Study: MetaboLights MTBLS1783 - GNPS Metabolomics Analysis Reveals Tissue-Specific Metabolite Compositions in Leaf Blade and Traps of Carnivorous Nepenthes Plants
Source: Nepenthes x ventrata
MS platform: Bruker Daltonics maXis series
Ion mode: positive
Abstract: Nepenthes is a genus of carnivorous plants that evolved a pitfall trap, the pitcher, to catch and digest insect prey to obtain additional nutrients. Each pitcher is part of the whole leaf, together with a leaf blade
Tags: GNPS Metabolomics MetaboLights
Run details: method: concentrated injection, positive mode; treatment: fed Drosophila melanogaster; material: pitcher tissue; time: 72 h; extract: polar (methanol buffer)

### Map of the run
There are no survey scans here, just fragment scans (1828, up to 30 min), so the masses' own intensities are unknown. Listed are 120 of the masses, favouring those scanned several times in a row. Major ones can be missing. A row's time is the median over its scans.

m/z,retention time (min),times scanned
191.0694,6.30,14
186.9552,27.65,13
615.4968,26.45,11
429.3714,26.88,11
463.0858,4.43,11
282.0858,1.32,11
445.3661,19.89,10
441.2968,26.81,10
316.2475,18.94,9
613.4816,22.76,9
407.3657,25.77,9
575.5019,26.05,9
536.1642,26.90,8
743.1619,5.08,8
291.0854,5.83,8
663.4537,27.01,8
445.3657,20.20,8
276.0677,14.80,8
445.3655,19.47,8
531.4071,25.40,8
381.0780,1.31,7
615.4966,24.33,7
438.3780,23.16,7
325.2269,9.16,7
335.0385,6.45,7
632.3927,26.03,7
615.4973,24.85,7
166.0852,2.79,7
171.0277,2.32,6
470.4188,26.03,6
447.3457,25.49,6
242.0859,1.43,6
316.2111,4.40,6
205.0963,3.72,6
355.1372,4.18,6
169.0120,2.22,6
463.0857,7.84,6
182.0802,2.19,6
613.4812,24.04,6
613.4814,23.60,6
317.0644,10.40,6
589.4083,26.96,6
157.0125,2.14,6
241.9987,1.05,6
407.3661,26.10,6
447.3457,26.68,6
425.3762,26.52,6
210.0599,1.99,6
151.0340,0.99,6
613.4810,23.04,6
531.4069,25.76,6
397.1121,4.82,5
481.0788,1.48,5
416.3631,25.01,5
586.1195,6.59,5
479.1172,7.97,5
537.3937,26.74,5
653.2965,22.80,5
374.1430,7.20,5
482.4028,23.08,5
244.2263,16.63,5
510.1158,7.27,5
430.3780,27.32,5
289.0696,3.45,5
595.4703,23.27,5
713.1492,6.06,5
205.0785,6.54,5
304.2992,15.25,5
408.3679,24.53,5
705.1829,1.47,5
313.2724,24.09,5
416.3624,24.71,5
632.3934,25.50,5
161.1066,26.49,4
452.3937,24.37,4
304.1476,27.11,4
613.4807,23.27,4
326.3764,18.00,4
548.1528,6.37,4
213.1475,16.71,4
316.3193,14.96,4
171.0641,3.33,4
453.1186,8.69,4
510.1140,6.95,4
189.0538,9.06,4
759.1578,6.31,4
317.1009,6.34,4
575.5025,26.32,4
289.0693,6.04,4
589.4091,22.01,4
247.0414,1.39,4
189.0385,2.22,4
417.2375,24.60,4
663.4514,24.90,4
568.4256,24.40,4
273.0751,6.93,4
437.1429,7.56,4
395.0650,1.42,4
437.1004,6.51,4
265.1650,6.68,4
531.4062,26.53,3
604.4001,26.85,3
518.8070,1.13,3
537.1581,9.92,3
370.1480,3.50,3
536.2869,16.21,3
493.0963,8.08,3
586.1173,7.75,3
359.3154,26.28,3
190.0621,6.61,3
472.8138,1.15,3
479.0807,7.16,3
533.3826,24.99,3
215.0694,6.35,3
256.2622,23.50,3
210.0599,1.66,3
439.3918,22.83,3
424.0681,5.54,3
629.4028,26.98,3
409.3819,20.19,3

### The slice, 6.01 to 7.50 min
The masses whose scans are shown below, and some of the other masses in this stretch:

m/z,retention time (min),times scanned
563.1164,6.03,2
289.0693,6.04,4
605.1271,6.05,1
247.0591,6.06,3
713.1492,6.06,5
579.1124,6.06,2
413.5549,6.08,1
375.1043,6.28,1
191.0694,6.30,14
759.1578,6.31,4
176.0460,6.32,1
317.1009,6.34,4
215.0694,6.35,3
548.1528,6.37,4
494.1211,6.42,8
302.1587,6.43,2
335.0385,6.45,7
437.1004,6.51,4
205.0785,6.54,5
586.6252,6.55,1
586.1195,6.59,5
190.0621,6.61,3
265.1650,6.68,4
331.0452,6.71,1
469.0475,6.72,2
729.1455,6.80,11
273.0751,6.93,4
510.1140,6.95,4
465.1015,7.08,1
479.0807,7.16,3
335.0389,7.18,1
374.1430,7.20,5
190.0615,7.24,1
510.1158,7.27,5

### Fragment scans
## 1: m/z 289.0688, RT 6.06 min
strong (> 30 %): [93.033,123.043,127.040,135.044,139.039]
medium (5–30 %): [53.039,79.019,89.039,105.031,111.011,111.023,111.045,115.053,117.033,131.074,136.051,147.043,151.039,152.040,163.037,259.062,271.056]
Likely formula C15H12O6 ([M+H]+, ion C15H13O6+). Confidence 0.95.
Candidates for C15H12O6 [M+H]+, with the chance of each: O=C1Cc2c(O)cc(O)cc2OC1c1ccc(O)c(O)c1 13%; 2-(3,4-dihydroxyphenyl)-4H-chromene-4,5,7-triol, Oc1cc(O)c2c(c1)OC(c1ccc(O)c(O)c1)=CC2O 6%; 4-(5,7-dihydroxy-2H-chromen-3-yl)benzene-1,2,3-triol, Oc1cc(O)c2c(c1)OCC(c1ccc(O)c(O)c1O)=C2 3%; something else 78%
Peak formulas, by exact mass: 259.062 C14H11O5+ (loss of CH2O); 151.039 C8H7O3+; 147.043 C9H7O2+; 139.039 C7H7O3+; 135.044 C8H7O2+; 127.040 C6H7O3+; 123.043 C7H7O2+; 117.033 C8H5O+; 115.053 C9H7+; 111.045 C6H7O2+; 93.033 C6H5O+; 89.039 C7H5+; 53.039 C4H5+

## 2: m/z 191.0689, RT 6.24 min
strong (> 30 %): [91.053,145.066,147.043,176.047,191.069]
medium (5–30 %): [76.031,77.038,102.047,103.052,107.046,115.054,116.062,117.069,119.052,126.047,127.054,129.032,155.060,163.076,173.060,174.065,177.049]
Composition C11H11O3+; not identified further. Confidence 1.00.
Peak formulas, by exact mass: 191.069 C11H11O3+ (precursor); 173.060 C11H9O2+ (loss of H2O); 147.043 C9H7O2+ (loss of C2H4O); 145.066 C10H9O+ (loss of CH2O2); 129.032 C9H5O+ (loss of C2H6O2); 127.054 C10H7+ (loss of CH2O2 + H2O); 117.069 C9H9+ (loss of C2H2O3); 115.054 C9H7+ (loss of C2H4O3); 91.053 C7H7+; 77.038 C6H5+

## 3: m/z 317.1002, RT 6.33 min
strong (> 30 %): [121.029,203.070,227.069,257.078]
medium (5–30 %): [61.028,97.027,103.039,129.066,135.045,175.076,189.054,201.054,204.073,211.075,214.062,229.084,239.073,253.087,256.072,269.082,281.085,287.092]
Likely formula C17H16O6 ([M+H]+, ion C17H17O6+). Confidence 0.91.
Peak formulas, by exact mass: 287.092 C16H15O5+ (loss of CH2O); 269.082 C16H13O4+ (loss of CH4O2); 257.078 C15H13O4+ (loss of C2H4O2); 253.087 C16H13O3+ (loss of CH2O2 + H2O); 229.084 C14H13O3+ (loss of C3H4O3); 227.069 C14H11O3+ (loss of C3H6O3); 211.075 C14H11O2+; 203.070 C12H11O3+; 201.054 C12H9O3+; 189.054 C11H9O3+; 175.076 C11H11O2+; 135.045 C8H7O2+; 121.029 C7H5O2+; 103.039 C4H7O3+; 97.027 C5H5O2+; 61.028 C2H5O2+

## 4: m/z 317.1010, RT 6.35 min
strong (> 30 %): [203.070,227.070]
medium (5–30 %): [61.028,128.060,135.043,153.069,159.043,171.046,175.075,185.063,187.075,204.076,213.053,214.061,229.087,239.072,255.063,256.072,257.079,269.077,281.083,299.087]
Likely formula C17H16O6 ([M+H]+, ion C17H17O6+). Confidence 0.90.
Peak formulas, by exact mass: 257.079 C15H13O4+ (loss of C2H4O2); 255.063 C15H11O4+ (loss of C2H6O2); 239.072 C15H11O3+ (loss of C2H6O3); 229.087 C14H13O3+ (loss of C3H4O3); 227.070 C14H11O3+ (loss of C3H6O3); 213.053 C13H9O3+; 203.070 C12H11O3+; 187.075 C12H11O2+; 175.075 C11H11O2+; 159.043 C10H7O2+; 153.069 C12H9+; 135.043 C8H7O2+; 61.028 C2H5O2+

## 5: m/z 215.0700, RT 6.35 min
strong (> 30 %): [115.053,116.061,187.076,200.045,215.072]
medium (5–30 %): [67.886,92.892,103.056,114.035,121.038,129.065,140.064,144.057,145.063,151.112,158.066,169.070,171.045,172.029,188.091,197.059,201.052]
Mass differences fit H2O to 197.059, CO to 187.076. Formula: undetermined. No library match.

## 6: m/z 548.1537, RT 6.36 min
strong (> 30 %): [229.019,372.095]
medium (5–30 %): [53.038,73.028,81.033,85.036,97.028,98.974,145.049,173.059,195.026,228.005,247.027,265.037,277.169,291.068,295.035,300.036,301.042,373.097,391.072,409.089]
Small ions: 73.028 C3H5O2+, 53.038 C4H5+. Formula: undetermined. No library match.

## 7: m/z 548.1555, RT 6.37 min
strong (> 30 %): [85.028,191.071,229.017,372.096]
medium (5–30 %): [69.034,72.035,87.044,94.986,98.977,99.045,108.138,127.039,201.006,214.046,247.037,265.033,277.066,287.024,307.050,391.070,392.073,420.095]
Small ions: 99.045 C5H7O2+, 87.044 C4H7O2+. Ranked ion formulas (unconfirmed): C29H26NO10+ 0.21; C26H30NO10S+ 0.16. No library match.

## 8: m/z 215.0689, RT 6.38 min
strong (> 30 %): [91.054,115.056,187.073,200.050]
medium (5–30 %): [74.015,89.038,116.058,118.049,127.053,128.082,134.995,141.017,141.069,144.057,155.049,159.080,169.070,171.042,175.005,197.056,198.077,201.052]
Tentative composition C13H11O3+.

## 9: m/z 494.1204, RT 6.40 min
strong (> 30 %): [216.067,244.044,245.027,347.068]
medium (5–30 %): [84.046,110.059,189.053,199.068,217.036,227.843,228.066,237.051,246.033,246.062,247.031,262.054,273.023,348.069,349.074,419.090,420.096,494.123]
Likely formula C21H23N3O9S ([M+H]+, ion C21H24N3O9S+). Confidence 0.78. Likely class: Carboxylic acids and derivatives.
Candidates for C21H23N3O9S [M+H]+, with the chance of each: CC1=C(SCC(NC(=O)CCC(N)C(=O)O)C(=O)NCC(=O)O)C(=O)c2c(O)cccc2C1=O 50%; something else 50%
Peak formulas, by exact mass: 494.123 C21H24N3O9S+ (precursor); 419.090 C19H19N2O7S+ (loss of C2H5NO2); 273.023 C10H9O9+; 244.044 C9H10NO7+; 237.051 C10H9N2O5+; 228.066 C13H10NO3+; 216.067 C9H14NO3S+; 110.059 C6H8NO+

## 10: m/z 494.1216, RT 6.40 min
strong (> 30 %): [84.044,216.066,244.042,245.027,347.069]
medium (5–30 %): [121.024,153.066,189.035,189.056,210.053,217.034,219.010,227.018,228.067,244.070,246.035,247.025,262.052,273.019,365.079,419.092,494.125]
Likely formula C21H23N3O9S ([M+H]+, ion C21H24N3O9S+). Confidence 0.79.
Candidates for C21H23N3O9S [M+H]+, with the chance of each: CC1=C(SCC(NC(=O)CCC(N)C(=O)O)C(=O)NCC(=O)O)C(=O)c2c(O)cccc2C1=O 50%; something else 50%
Peak formulas, by exact mass: 494.125 C21H24N3O9S+ (precursor); 419.092 C19H19N2O7S+ (loss of C2H5NO2); 365.079 C16H17N2O6S+; 347.069 C16H15N2O5S+; 262.052 C13H12NO3S+; 244.070 C12H10N3O3+; 228.067 C10H14NO3S+; 227.018 C9H7O7+; 219.010 C11H7O3S+; 217.034 C8H9O7+; 210.053 C5H12N3O4S+; 153.066 C7H9N2O2+; 121.024 C2H5N2O4+; 84.044 C4H6NO+

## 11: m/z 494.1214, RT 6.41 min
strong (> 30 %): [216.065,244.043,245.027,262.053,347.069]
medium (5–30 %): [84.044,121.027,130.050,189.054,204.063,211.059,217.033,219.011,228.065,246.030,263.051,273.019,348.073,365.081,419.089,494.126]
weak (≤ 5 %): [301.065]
Tentatively CC1=C(SCC(NC(=O)CCC(N)C(=O)O)C(=O)NCC(=O)O)C(=O)c2c(O)cccc2C1=O or a related isomer (C21H23N3O9S, [M+H]+). Confidence 0.50.
Peak formulas, by exact mass: 494.126 C21H24N3O9S+ (precursor); 419.089 C19H19N2O7S+ (loss of C2H5NO2); 365.081 C16H17N2O6S+; 347.069 C16H15N2O5S+; 262.053 C13H12NO3S+; 211.059 C10H11O5+; 189.054 C11H9O3+; 130.050 C5H8NO3+; 84.044 C4H6NO+

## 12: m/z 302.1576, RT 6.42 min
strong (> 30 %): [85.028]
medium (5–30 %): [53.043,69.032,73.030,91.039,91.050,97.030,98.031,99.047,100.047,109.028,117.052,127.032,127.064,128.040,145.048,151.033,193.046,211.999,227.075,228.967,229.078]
Tentative composition C14H24NO6+. Confidence 0.81.
Peak formulas, by exact mass: 145.048 C6H9O4+; 109.028 C6H5O2+; 91.039 C3H7O3+; 85.028 C4H5O2+; 69.032 C4H5O+

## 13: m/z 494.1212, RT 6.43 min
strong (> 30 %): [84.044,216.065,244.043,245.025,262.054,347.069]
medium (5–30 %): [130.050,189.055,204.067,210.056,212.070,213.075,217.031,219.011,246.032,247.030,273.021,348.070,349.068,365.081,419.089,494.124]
Tentatively CC1=C(SCC(NC(=O)CCC(N)C(=O)O)C(=O)NCC(=O)O)C(=O)c2c(O)cccc2C1=O or a related isomer (C21H23N3O9S, [M+H]+). Confidence 0.51.
Peak formulas, by exact mass: 494.124 C21H24N3O9S+ (precursor); 419.089 C19H19N2O7S+ (loss of C2H5NO2); 365.081 C16H17N2O6S+; 347.069 C16H15N2O5S+; 273.021 C14H9O4S+; 245.025 C13H9O3S+; 219.011 C11H7O3S+; 213.075 C10H13O5+; 210.056 C13H8NO2+; 204.067 C11H10NO3+; 189.055 C11H9O3+; 130.050 C5H8NO3+; 84.044 C4H6NO+

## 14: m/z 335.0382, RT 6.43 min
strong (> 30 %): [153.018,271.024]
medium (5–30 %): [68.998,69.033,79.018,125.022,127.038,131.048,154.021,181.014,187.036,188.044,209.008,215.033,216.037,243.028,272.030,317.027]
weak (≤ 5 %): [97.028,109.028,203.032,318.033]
Likely formula C15H10O9 ([M+H]+, ion C15H11O9+). Confidence 0.98.
Peak formulas, by exact mass: 317.027 C15H9O8+ (loss of H2O); 243.028 C13H7O5+ (loss of C2H4O4); 215.033 C12H7O4+; 209.008 C9H5O6+; 203.032 C11H7O4+; 181.014 C8H5O5+; 153.018 C7H5O4+; 131.048 C9H7O+; 125.022 C6H5O3+; 109.028 C6H5O2+; 97.028 C5H5O2+; 79.018 C5H3O+; 69.033 C4H5O+; 68.998 C3HO2+

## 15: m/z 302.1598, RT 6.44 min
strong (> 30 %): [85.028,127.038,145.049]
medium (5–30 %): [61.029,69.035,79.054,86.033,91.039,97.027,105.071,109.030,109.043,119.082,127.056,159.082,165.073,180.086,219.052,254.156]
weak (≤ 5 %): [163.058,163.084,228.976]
[M+NH4]+ of C14H20O6; probably Phenylethyl 2-Glucoside, OCC1OC(OCCc2ccccc2)C(O)C(O)C1O or a near isomer. Confidence 0.88. Likely class: Organooxygen compounds.
Peak formulas, by exact mass: 180.086 C6H14NO5+; 163.058 C6H11O5+; 145.049 C6H9O4+; 127.038 C6H7O3+; 91.039 C3H7O3+; 85.028 C4H5O2+; 79.054 C6H7+; 61.029 C2H5O2+

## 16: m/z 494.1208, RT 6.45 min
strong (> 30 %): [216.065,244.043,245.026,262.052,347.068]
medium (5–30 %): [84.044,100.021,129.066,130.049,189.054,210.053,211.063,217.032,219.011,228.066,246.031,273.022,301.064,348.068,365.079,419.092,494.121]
Tentatively CC1=C(SCC(NC(=O)CCC(N)C(=O)O)C(=O)NCC(=O)O)C(=O)c2c(O)cccc2C1=O or a related isomer (C21H23N3O9S, [M+H]+). Confidence 0.51.
Peak formulas, by exact mass: 494.121 C21H24N3O9S+ (precursor); 419.092 C19H19N2O7S+ (loss of C2H5NO2); 365.079 C16H17N2O6S+; 262.052 C13H12NO3S+; 245.026 C13H9O3S+; 219.011 C11H7O3S+; 211.063 C7H15O5S+; 189.054 C11H9O3+; 130.049 C5H8NO3+; 129.066 C5H9N2O2+; 100.021 C4H6NS+; 84.044 C4H6NO+

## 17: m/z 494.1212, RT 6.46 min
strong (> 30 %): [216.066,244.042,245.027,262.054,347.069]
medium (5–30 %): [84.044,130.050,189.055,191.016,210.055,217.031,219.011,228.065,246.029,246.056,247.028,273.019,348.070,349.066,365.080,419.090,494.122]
Tentatively CC1=C(SCC(NC(=O)CCC(N)C(=O)O)C(=O)NCC(=O)O)C(=O)c2c(O)cccc2C1=O or a related isomer (C21H23N3O9S, [M+H]+). Confidence 0.51.
Peak formulas, by exact mass: 494.122 C21H24N3O9S+ (precursor); 419.090 C19H19N2O7S+ (loss of C2H5NO2); 365.080 C16H17N2O6S+; 347.069 C16H15N2O5S+; 189.055 C11H9O3+; 130.050 C5H8NO3+; 84.044 C4H6NO+

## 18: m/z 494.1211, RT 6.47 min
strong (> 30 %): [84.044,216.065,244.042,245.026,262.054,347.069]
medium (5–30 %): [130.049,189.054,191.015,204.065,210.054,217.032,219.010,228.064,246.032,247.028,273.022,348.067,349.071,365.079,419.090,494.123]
Tentatively CC1=C(SCC(NC(=O)CCC(N)C(=O)O)C(=O)NCC(=O)O)C(=O)c2c(O)cccc2C1=O or a related isomer (C21H23N3O9S, [M+H]+). Confidence 0.51.
Peak formulas, by exact mass: 494.123 C21H24N3O9S+ (precursor); 419.090 C19H19N2O7S+ (loss of C2H5NO2); 365.079 C16H17N2O6S+; 348.067 C20H14NO3S+; 347.069 C16H15N2O5S+; 245.026 C13H9O3S+; 219.010 C11H7O3S+; 217.032 C12H9O2S+; 204.065 C11H10NO3+; 189.054 C11H9O3+; 130.049 C5H8NO3+; 84.044 C4H6NO+

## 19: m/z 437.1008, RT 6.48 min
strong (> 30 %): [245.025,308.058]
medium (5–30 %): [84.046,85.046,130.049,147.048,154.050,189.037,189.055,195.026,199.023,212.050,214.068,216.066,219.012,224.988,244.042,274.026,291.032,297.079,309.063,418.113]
Likely formula C19H20N2O8S ([M+H]+, ion C19H21N2O8S+). A better scan would help confirm this. Confidence 0.73.
Peak formulas, by exact mass: 308.058 C14H14NO5S+; 297.079 C14H17O5S+; 291.032 C14H11O5S+; 244.042 C13H10NO2S+; 216.066 C12H10NO3+; 214.068 C13H12NS+; 199.023 C8H7O6+; 189.055 C11H9O3+; 189.037 C11H9OS+; 154.050 C7H8NO3+; 147.048 C6H11O2S+; 130.049 C5H8NO3+; 84.046 C4H6NO+

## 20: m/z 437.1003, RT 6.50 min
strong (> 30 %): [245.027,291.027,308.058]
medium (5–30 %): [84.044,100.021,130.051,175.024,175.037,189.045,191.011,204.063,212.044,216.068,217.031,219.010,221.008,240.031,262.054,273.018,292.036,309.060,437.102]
Likely formula C19H20N2O8S ([M+H]+, ion C19H21N2O8S+). Confidence 0.74. Likely class: Carboxylic acids and derivatives.
Candidates for C19H20N2O8S [M+H]+, with the chance of each: CC1=C(SCC(NC(=O)CCC(N)C(=O)O)C(=O)O)C(=O)c2c(O)cccc2C1=O (in silico) 13%; something else 87%
Peak formulas, by exact mass: 437.102 C19H21N2O8S+ (precursor); 308.058 C14H14NO5S+; 245.027 C13H9O3S+; 240.031 C10H10NO4S+; 219.010 C11H7O3S+; 217.031 C12H9O2S+; 216.068 C9H14NO3S+; 175.024 C6H7O6+; 100.021 C4H6NS+; 84.044 C4H6NO+

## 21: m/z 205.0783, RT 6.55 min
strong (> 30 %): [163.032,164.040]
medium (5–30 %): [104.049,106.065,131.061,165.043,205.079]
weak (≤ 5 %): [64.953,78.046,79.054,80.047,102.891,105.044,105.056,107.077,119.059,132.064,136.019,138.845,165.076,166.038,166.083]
Likely formula C11H12N2S ([M+H]+, ion C11H13N2S+). Confidence 0.98.
Candidates for C11H12N2S [M+H]+, with the chance of each: 6-methyl-2-prop-2-enylsulfanyl-1H-benzimidazole, C=CCSc1nc2ccc(C)cc2[nH]1 38%; 4-methyl-2-prop-2-enylsulfanyl-1H-benzimidazole, C=CCSc1nc2c(C)cccc2[nH]1 4%; something else 58%
Peak formulas, by exact mass: 205.079 C11H13N2S+ (precursor); 163.032 C8H7N2S+ (loss of C3H6); 131.061 C8H7N2+ (loss of C3H6S); 106.065 C7H8N+ (loss of C4H5NS); 104.049 C7H6N+

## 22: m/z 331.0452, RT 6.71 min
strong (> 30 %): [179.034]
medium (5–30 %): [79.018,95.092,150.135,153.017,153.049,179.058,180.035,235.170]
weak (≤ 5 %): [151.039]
Likely formula C16H10O8 ([M+H]+, ion C16H11O8+). Confidence 0.93.
Peak formulas, by exact mass: 179.034 C9H7O4+; 153.017 C7H5O4+; 151.039 C8H7O3+; 79.018 C5H3O+

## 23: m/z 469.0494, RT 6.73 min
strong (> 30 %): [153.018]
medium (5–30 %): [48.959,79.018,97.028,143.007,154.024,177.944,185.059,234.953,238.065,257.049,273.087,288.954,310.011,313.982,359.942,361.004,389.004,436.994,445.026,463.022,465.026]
Small ions: 79.018 C5H3O+. Ranked ion formulas (unconfirmed): C11H20N4NaO11P2+ 0.11. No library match.

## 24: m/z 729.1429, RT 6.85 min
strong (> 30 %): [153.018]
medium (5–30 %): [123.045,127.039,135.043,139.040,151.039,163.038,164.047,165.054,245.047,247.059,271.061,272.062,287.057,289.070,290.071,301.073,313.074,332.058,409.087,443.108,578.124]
Likely formula C37H28O16 ([M+H]+, ion C37H29O16+). Confidence 0.77.
Peak formulas, by exact mass: 443.108 C26H19O7+; 289.070 C15H13O6+; 271.061 C15H11O5+; 247.059 C13H11O5+; 165.054 C9H9O3+; 163.038 C9H7O3+; 153.018 C7H5O4+; 151.039 C8H7O3+; 135.043 C8H7O2+; 127.039 C6H7O3+; 123.045 C7H7O2+

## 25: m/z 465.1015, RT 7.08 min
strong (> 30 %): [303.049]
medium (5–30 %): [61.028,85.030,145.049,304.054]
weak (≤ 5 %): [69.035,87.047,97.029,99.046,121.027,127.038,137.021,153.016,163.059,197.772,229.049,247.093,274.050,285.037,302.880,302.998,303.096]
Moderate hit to Hyperoside, O=c1c(OC2OC(CO)C(O)C(O)C2O)c(-c2ccc(O)c(O)c2)oc2cc(O)cc(O)c12; C21H20O12 as [M+H]+. The formula is firmer than the structure. Ambiguous: Isoquercitroside (O=c1c(OC2OC(C(O)CO)C(O)C2O)c(-c2ccc(O)c(O)c2)oc2cc(O)cc(O)c12) fits too.
Peak formulas, by exact mass: 303.049 C15H11O7+; 285.037 C15H9O6+; 229.049 C13H9O4+; 145.049 C6H9O4+; 127.038 C6H7O3+; 97.029 C5H5O2+; 61.028 C2H5O2+

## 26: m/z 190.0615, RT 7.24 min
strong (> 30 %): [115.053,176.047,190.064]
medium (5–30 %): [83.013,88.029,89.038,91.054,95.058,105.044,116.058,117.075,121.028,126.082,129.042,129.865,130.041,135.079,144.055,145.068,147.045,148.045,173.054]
Mass differences fit CH2O2 to 144.055. Small ions: 105.044 C6H5N2+, 91.054 C7H7+, 89.038 C7H5+, 83.013 C4H3O2+. Formula: undetermined. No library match.

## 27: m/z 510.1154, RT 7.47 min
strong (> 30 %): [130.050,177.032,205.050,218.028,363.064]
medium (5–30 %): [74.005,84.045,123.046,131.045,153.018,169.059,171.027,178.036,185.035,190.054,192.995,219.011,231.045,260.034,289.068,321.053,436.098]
Small ions: 130.050 C5H8NO3+, 84.045 C4H6NO+. Formula: undetermined. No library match.

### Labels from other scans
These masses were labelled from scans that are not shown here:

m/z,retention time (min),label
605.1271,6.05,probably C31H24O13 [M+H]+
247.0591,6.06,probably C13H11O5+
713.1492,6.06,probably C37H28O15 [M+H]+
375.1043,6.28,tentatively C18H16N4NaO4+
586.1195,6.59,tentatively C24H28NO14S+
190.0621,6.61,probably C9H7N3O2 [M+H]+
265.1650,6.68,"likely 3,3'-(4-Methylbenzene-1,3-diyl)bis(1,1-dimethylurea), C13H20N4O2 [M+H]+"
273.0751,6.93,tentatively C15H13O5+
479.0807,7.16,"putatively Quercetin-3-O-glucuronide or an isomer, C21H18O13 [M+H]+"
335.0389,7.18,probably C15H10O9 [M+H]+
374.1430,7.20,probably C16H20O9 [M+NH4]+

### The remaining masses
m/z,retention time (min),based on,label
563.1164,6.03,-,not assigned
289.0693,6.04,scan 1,probably C15H12O6 [M+H]+
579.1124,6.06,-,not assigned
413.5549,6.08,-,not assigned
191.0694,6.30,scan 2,C11H11O3+
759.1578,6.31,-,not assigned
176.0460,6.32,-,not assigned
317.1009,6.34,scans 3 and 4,probably C17H16O6 [M+H]+
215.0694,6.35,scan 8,tentatively C13H11O3+
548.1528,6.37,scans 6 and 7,not assigned
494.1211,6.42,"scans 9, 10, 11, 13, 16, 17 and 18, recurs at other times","tentatively CC1=C(SCC(NC(=O)CCC(N)C(=O)O)C(=O)NCC(=O)O)C(=O)c2c(O)cccc2C1=O or an isomer, C21H23N3O9S [M+H]+ (perhaps background, or a peak's tail)"
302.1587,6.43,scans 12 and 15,"likely Phenylethyl 2-Glucoside or an isomer, C14H20O6 [M+NH4]+"
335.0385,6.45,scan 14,probably C15H10O9 [M+H]+
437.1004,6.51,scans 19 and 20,probably C19H20N2O8S [M+H]+
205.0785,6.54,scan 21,probably C11H12N2S [M+H]+
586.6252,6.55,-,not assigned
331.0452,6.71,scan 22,probably C16H10O8 [M+H]+
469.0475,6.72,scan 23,not assigned
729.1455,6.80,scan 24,probably C37H28O16 [M+H]+
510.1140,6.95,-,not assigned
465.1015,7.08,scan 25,"tentatively Hyperoside or an isomer, C21H20O12 [M+H]+"
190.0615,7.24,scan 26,not assigned
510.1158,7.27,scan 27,not assigned